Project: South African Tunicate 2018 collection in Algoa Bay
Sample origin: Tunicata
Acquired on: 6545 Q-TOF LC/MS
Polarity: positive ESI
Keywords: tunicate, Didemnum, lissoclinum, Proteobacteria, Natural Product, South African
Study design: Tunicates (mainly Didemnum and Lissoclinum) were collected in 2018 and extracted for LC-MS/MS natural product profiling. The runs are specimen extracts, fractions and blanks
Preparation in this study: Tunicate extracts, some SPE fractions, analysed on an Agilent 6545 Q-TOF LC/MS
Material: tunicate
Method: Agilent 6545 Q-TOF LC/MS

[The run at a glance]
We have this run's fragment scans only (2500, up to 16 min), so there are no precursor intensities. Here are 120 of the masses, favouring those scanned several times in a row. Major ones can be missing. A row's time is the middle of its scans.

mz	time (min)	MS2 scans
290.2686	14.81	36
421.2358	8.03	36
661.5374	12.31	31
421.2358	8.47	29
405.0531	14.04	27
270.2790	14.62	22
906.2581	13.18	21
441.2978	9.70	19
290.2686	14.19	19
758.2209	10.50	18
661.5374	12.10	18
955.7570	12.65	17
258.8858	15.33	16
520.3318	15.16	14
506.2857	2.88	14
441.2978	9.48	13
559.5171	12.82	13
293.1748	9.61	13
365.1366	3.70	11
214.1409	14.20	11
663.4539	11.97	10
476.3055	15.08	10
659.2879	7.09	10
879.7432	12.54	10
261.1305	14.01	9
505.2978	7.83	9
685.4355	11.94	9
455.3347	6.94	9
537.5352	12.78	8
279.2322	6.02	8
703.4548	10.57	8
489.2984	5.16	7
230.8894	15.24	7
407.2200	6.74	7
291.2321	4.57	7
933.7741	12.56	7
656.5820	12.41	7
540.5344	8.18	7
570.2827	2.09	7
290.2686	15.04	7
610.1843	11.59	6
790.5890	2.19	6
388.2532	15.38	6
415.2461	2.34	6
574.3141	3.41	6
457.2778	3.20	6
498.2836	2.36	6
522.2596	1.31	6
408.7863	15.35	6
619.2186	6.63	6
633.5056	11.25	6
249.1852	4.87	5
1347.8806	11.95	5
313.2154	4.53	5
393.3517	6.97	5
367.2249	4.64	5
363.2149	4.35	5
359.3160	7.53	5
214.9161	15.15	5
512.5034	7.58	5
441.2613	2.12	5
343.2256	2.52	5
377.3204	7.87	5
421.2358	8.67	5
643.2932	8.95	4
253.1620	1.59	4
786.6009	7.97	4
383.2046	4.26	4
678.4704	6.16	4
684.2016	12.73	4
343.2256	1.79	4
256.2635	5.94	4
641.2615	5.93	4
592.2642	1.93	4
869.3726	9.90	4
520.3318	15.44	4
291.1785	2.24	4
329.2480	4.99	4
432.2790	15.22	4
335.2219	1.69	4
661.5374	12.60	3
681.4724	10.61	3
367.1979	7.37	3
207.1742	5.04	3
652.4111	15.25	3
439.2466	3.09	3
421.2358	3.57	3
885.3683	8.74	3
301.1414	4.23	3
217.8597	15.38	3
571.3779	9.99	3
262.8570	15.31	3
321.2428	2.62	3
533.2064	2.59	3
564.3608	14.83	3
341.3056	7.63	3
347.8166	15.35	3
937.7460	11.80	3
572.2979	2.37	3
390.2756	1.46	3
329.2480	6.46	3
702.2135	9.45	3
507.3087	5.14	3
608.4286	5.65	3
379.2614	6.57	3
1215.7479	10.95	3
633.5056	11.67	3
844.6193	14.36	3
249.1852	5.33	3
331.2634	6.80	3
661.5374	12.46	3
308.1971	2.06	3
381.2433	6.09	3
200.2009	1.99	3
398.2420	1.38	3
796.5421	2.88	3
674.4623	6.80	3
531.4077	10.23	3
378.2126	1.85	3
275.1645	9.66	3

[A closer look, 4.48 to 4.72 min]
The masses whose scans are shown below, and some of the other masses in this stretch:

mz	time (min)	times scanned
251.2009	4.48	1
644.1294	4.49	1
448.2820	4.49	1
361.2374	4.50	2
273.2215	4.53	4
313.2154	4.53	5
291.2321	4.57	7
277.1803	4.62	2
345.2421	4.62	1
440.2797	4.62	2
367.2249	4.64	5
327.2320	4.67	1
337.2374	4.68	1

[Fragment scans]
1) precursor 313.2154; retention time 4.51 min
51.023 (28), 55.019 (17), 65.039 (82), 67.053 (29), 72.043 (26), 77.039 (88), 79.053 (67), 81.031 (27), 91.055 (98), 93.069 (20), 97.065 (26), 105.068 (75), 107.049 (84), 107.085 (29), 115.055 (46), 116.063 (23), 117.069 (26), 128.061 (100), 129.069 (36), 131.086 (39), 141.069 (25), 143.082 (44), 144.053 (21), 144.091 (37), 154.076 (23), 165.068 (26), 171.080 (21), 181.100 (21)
Composition C21H29O2+; not identified further.
Annotated peaks:
- 51.023: C4H3+
- 55.019: C3H3O+
- 65.039: C5H5+
- 77.039: C6H5+
- 79.053: C6H7+
- 91.055: C7H7+
- 97.065: C6H9O+
- 107.049: C7H7O+
- 107.085: C8H11+
- 116.063: C9H8+•
- 117.069: C9H9+ loss of C12H20O2
- 128.061: C10H8+•
- 131.086: C10H11+ loss of C11H18O2
- 141.069: C11H9+ loss of C10H20O2
- 171.080: C12H11O+ loss of C9H18O
- 181.100: C14H13+ loss of C7H16O2
Possible structures for C21H28O2 [M+H]+ (probability):
- Tibolone, C#CC1(O)CCC2C3C(C)CC4=C(CCC(=O)C4)C3CCC21C, p=0.16
- C#CCC1(O)CCC2C3CCC4=C(CCC(=O)C4)C3CCC21C, p=0.03
- other, p=0.81

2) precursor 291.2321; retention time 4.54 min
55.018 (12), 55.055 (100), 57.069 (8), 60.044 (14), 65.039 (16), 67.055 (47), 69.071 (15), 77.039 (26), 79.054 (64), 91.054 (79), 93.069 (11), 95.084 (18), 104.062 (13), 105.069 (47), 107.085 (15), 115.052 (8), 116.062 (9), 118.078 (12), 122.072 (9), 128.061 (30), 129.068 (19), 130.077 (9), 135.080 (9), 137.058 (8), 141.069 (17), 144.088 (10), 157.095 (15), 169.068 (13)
Likely formula C19H30O2 ([M+H]+, ion C19H31O2+).
Annotated peaks:
- 55.018: C3H3O+
- 55.055: C4H7+
- 57.069: C4H9+
- 65.039: C5H5+
- 67.055: C5H7+
- 69.071: C5H9+
- 77.039: C6H5+
- 79.054: C6H7+
- 91.054: C7H7+
- 93.069: C7H9+ loss of C12H22O2
- 104.062: C8H8+•
- 105.069: C8H9+ loss of C11H22O2
- 107.085: C8H11+ loss of C11H20O2
- 118.078: C9H10+•
- 128.061: C10H8+•
- 135.080: C9H11O+ loss of C10H20O
- 141.069: C11H9+

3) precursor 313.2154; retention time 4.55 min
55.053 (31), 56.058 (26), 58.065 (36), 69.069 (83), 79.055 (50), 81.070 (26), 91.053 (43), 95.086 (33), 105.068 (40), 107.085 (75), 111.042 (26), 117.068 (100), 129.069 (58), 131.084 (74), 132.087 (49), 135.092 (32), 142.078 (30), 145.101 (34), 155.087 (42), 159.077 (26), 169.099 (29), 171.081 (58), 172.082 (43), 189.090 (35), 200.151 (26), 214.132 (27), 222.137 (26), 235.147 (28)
Ion formula probably C21H29O2+.

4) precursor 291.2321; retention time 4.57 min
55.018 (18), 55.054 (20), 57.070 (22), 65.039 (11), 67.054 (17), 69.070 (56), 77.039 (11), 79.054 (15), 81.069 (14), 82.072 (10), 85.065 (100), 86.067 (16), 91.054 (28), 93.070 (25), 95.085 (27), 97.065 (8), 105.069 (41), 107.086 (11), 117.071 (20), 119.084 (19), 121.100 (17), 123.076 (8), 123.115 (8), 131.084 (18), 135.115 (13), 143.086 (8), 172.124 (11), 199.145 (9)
Composition C19H31O2+; not identified further.
Annotated peaks:
- 55.018: C3H3O+
- 55.054: C4H7+
- 57.070: C4H9+
- 65.039: C5H5+
- 67.054: C5H7+
- 69.070: C5H9+
- 77.039: C6H5+
- 79.054: C6H7+
- 81.069: C6H9+
- 85.065: C5H9O+
- 91.054: C7H7+
- 93.070: C7H9+ loss of C12H22O2
- 95.085: C7H11+ loss of C12H20O2
- 97.065: C6H9O+ loss of C13H22O
- 105.069: C8H9+ loss of C11H22O2
- 107.086: C8H11+ loss of C11H20O2
- 117.071: C9H9+ loss of C10H22O2
- 143.086: C11H11+
- 172.124: C13H16+•
Possible structures for C19H30O2 [M+H]+ (probability):
- 4-Androstenediol, CC12CCC(O)C=C1CCC1C2CCC2(C)C(O)CCC12, p=0.12
- Dihydrotestosterone, CC12CCC3C(CCC4CC(=O)CCC43C)C1CCC2O, p=0.04
- other, p=0.84

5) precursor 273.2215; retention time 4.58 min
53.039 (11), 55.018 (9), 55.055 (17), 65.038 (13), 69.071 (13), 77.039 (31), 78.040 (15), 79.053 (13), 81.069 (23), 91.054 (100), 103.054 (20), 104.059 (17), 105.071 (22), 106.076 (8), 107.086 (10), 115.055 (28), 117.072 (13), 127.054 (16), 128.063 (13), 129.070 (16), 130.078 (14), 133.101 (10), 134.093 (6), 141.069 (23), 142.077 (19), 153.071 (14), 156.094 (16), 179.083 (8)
Composition C19H29O+; not identified further.
Annotated peaks:
- 53.039: C4H5+
- 55.018: C3H3O+
- 55.055: C4H7+
- 65.038: C5H5+
- 69.071: C5H9+
- 77.039: C6H5+ loss of C13H24O
- 81.069: C6H9+ loss of C13H20O
- 91.054: C7H7+ loss of C12H22O
- 103.054: C8H7+ loss of C11H22O
- 105.071: C8H9+ loss of C11H20O
- 107.086: C8H11+ loss of C11H18O
- 115.055: C9H7+ loss of C10H22O
- 127.054: C10H7+
- 129.070: C10H9+ loss of C9H20O
- 130.078: C10H10+•
- 133.101: C10H13+ loss of C9H16O
- 141.069: C11H9+
- 142.077: C11H10+•
- 156.094: C12H12+•

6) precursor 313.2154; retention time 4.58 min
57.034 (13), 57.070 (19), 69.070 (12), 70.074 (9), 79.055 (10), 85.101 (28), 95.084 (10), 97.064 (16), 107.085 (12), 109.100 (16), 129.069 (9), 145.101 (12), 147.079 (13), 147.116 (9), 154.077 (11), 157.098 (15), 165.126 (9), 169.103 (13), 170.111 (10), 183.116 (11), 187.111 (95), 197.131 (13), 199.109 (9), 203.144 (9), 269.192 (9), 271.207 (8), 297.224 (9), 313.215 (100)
Ion formula probably C19H30NaO2+. This ion alone may not settle the call.
Annotated peaks:
- 57.034: C3H5O+
- 57.070: C4H9+
- 69.070: C5H9+
- 79.055: C6H7+
- 85.101: C6H13+
- 97.064: C6H9O+
- 107.085: C8H11+
- 129.069: C10H9+
- 145.101: C11H13+ loss of C8H17NaO2
- 147.116: C11H15+ loss of C8H15NaO2
- 165.126: C11H17O+ loss of C8H13NaO
- 187.111: C13H15O+
- 199.109: C12H16NaO+ loss of C7H14O
- 203.144: C14H19O+ loss of C5H11NaO
- 313.215: precursor

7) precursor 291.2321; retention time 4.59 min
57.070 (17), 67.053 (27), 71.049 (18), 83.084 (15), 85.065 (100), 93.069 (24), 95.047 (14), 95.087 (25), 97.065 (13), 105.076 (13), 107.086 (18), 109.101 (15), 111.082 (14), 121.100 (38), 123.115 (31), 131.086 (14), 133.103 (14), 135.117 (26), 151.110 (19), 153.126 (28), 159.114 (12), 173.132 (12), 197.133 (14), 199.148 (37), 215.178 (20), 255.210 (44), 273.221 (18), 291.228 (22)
Composition C19H31O2+; not identified further.

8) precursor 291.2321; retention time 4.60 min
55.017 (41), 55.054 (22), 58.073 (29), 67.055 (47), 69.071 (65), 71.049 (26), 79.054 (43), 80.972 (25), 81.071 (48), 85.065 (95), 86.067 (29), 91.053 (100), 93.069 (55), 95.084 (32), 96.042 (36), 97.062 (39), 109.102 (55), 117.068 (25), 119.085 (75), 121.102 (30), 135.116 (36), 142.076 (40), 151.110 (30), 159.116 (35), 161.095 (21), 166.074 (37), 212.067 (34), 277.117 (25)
Composition C19H31O2+; not identified further.
Annotated peaks:
- 55.017: C3H3O+
- 55.054: C4H7+
- 67.055: C5H7+
- 69.071: C5H9+
- 71.049: C4H7O+
- 79.054: C6H7+
- 85.065: C5H9O+
- 91.053: C7H7+
- 93.069: C7H9+ loss of C12H22O2
- 109.102: C8H13+ loss of C11H18O2
- 119.085: C9H11+ loss of C10H20O2
- 121.102: C9H13+ loss of C10H18O2
- 135.116: C10H15+ loss of C9H16O2
- 159.116: C12H15+ loss of C7H16O2
Possible structures for C19H30O2 [M+H]+ (probability):
- androst-5-en-3beta,17beta-diol, CC12CCC(O)CC1=CCC1C2CCC2(C)C(O)CCC12, p=0.24
- 4-Androstenediol, CC12CCC(O)C=C1CCC1C2CCC2(C)C(O)CCC12, p=0.11
- Dihydrotestosterone, CC12CCC3C(CCC4CC(=O)CCC43C)C1CCC2O, p=0.03
- other, p=0.62

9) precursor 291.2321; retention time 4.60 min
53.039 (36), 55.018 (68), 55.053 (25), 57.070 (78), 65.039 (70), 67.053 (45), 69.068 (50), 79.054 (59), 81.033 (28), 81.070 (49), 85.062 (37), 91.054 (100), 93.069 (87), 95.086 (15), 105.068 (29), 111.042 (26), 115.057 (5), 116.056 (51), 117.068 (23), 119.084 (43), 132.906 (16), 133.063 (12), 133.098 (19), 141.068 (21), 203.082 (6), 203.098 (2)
Composition C19H31O2+; not identified further.
Annotated peaks:
- 53.039: C4H5+
- 55.018: C3H3O+
- 57.070: C4H9+
- 65.039: C5H5+
- 79.054: C6H7+
- 81.033: C5H5O+
- 81.070: C6H9+
- 91.054: C7H7+
- 93.069: C7H9+ loss of C12H22O2

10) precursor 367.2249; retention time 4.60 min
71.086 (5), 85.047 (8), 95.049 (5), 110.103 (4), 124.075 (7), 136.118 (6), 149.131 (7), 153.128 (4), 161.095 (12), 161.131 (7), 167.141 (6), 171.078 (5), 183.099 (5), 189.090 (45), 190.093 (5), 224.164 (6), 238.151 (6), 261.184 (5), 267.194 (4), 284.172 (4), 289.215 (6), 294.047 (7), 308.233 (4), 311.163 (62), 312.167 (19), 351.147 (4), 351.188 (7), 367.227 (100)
Neutral losses: C4H8 to 311.163. By mass alone: 153.128 C10H17O+, 71.086 C5H11+. No formula scored well. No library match.

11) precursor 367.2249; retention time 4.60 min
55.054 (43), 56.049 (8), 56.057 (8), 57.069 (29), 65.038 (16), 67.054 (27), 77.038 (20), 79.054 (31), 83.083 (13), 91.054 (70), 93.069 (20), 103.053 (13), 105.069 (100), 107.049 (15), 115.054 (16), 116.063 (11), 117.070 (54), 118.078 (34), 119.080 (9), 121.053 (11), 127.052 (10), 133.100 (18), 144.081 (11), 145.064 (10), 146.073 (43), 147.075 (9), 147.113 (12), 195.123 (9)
Composition C22H32NaO3+; not identified further. This ion alone may not settle the call.
Annotated peaks:
- 55.054: C4H7+
- 57.069: C4H9+
- 65.038: C5H5+
- 67.054: C5H7+
- 77.038: C6H5+
- 79.054: C6H7+
- 91.054: C7H7+
- 93.069: C7H9+
- 103.053: C8H7+
- 105.069: C8H9+
- 107.049: C7H7O+
- 115.054: C9H7+
- 117.070: C9H9+
- 118.078: C9H10+•
- 146.073: C10H10O+•

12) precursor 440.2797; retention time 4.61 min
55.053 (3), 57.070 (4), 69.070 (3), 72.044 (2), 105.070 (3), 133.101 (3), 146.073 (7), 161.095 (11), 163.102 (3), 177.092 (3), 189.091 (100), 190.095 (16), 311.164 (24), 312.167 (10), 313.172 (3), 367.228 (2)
Ion formula probably C27H38NO4+.
Annotated peaks:
- 57.070: C4H9+
- 161.095: C11H13O+
- 189.091: C12H13O2+
- 311.164: C20H23O3+ loss of C7H15NO

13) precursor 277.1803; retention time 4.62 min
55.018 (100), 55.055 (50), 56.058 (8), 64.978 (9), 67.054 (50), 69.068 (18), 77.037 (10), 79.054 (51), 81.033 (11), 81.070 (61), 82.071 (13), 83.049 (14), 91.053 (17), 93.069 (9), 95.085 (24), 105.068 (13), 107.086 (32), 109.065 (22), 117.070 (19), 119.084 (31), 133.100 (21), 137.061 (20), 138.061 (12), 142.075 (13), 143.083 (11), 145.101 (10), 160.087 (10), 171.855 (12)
Composition C17H25O3+; not identified further.
Annotated peaks:
- 55.018: C3H3O+
- 55.055: C4H7+
- 67.054: C5H7+
- 79.054: C6H7+ loss of C11H18O3
- 81.033: C5H5O+ loss of C12H20O2
- 81.070: C6H9+ loss of C11H16O3
- 83.049: C5H7O+ loss of C12H18O2
- 93.069: C7H9+ loss of C10H16O3
- 95.085: C7H11+ loss of C10H14O3
- 107.086: C8H11+ loss of C9H14O3
- 109.065: C7H9O+ loss of C10H16O2
- 117.070: C9H9+ loss of C8H16O3
- 145.101: C11H13+ loss of C6H12O3

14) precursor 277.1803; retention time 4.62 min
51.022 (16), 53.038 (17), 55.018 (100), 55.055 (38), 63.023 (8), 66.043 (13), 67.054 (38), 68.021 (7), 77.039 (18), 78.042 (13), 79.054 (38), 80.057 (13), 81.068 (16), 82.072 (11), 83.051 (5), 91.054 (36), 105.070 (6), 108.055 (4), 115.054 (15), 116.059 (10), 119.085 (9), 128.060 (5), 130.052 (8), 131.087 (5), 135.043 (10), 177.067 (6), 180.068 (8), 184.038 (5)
Likely formula C17H24O3 ([M+H]+, ion C17H25O3+).
Annotated peaks:
- 51.022: C4H3+
- 53.038: C4H5+
- 55.018: C3H3O+
- 55.055: C4H7+
- 63.023: C5H3+
- 67.054: C5H7+
- 77.039: C6H5+
- 79.054: C6H7+ loss of C11H18O3
- 91.054: C7H7+ loss of C10H18O3
- 105.070: C8H9+ loss of C9H16O3
- 115.054: C9H7+ loss of C8H18O3
- 119.085: C9H11+ loss of C8H14O3

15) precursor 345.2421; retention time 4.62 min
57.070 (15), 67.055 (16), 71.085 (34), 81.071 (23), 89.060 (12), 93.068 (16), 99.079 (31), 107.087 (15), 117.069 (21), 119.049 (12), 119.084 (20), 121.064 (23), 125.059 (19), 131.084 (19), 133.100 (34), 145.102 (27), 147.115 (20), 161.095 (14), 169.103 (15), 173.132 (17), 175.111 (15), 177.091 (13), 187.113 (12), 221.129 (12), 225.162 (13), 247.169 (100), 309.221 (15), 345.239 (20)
Composition C22H33O3+; not identified further.
Annotated peaks:
- 57.070: C4H9+
- 67.055: C5H7+
- 71.085: C5H11+
- 119.049: C8H7O+
- 121.064: C8H9O+
- 125.059: C7H9O2+
- 131.084: C10H11+
- 145.102: C11H13+
- 173.132: C13H17+ loss of C9H16O3
- 175.111: C12H15O+ loss of C10H18O2
- 177.091: C11H13O2+ loss of C11H20O
- 247.169: C16H23O2+ loss of C6H10O
- 309.221: C22H29O+ loss of 2 H2O
- 345.239: precursor
Possible structures for C22H32O3 [M+H]+ (probability):
- Metenolone acetate, CC(=O)OC1CCC2C3CCC4CC(=O)C=C(C)C4(C)C3CCC12C, p=0.46
- CC(C=O)C1CCC2C3CCC4=CC(=O)CC(O)C4(C)C3CCC12C, p=0.05
- C=C(CO)C1CCC2C3CCC4=CC(=O)CC(O)C4(C)C3CCC12C, p=0.05
- other, p=0.44

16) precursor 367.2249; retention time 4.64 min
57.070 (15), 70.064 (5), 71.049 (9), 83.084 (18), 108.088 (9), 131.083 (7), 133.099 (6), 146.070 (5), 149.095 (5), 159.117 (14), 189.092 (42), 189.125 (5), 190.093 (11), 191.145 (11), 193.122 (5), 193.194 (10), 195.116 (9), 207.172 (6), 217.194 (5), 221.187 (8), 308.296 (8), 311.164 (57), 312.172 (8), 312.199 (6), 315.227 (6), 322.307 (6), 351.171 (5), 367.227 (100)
Composition C22H32NaO3+; not identified further. This ion alone may not settle the call.

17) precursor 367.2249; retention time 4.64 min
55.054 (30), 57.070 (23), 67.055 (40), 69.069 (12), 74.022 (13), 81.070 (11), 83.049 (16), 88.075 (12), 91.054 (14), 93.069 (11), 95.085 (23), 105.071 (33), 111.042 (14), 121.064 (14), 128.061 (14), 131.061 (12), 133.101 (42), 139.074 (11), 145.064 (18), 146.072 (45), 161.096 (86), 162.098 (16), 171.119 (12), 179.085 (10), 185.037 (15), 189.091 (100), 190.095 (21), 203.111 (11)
Ion formula probably C22H32NaO3+.
Annotated peaks:
- 55.054: C4H7+
- 57.070: C4H9+
- 69.069: C5H9+
- 81.070: C6H9+
- 83.049: C5H7O+
- 91.054: C7H7+
- 93.069: C7H9+
- 95.085: C7H11+
- 105.071: C8H9+
- 111.042: C4H8NaO2+
- 121.064: C8H9O+
- 128.061: C10H8+•
- 133.101: C10H13+
- 146.072: C10H10O+•
- 161.096: C11H13O+
- 179.085: C14H11+
- 189.091: C12H13O2+ loss of C10H19NaO
Possible structures for C22H32O3 [M+Na]+ (probability):
- Testosterone propionate, CCC(=O)OC1CCC2C3CCC4=CC(=O)CCC4(C)C3CCC12C, p=0.24
- Medrysone, CC(=O)C1CCC2C3CC(C)C4=CC(=O)CCC4(C)C3C(O)CC12C, p=0.07
- other, p=0.69

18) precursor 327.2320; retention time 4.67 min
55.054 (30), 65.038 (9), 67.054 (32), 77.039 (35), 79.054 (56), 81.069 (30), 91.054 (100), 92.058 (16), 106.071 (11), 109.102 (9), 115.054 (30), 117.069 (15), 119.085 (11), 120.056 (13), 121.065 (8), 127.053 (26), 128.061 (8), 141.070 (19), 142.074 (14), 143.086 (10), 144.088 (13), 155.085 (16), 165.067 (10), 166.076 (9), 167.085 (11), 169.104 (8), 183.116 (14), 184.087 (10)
Likely formula C22H30O2 ([M+H]+, ion C22H31O2+).
Annotated peaks:
- 55.054: C4H7+
- 65.038: C5H5+
- 67.054: C5H7+
- 77.039: C6H5+
- 79.054: C6H7+
- 81.069: C6H9+
- 91.054: C7H7+
- 109.102: C8H13+
- 115.054: C9H7+
- 119.085: C9H11+
- 120.056: C8H8O+•
- 121.065: C8H9O+
- 127.053: C10H7+
- 141.070: C11H9+ loss of C11H22O2
- 143.086: C11H11+ loss of C11H20O2
- 155.085: C12H11+ loss of C10H20O2
- 167.085: C13H11+ loss of C9H20O2
- 183.116: C14H15+ loss of C8H16O2
- 184.087: C13H12O+•

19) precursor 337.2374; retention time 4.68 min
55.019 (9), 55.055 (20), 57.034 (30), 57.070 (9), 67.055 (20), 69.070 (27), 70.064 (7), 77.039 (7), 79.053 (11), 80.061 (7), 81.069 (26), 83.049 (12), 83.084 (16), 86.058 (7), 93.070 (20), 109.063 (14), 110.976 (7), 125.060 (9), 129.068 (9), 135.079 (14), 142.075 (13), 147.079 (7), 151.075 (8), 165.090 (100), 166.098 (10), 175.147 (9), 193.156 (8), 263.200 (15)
Likely formula C20H32O4 ([M+H]+, ion C20H33O4+).
Annotated peaks:
- 55.019: C3H3O+
- 55.055: C4H7+
- 57.034: C3H5O+
- 57.070: C4H9+
- 67.055: C5H7+
- 69.070: C5H9+
- 77.039: C6H5+
- 81.069: C6H9+
- 83.049: C5H7O+
- 93.070: C7H9+
- 125.060: C7H9O2+
- 147.079: C10H11O+ loss of C10H22O3
- 151.075: C9H11O2+ loss of C11H22O2
- 165.090: C10H13O2+ loss of C10H20O2
- 263.200: C17H27O2+ loss of C3H6O2

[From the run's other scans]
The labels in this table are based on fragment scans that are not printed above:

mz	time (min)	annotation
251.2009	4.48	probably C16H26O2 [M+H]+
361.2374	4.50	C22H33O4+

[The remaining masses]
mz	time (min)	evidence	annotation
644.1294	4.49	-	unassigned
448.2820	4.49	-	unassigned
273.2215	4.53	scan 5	C19H29O+
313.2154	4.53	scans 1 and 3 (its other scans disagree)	C21H29O2+
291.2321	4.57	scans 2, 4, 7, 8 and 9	probably C19H30O2 [M+H]+
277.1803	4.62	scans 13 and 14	probably C17H24O3 [M+H]+
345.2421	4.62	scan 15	C22H33O3+
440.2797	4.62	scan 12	tentatively C27H38NO4+
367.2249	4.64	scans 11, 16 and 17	probably C22H32NaO3+
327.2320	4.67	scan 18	probably C22H30O2 [M+H]+
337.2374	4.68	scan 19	probably C20H32O4 [M+H]+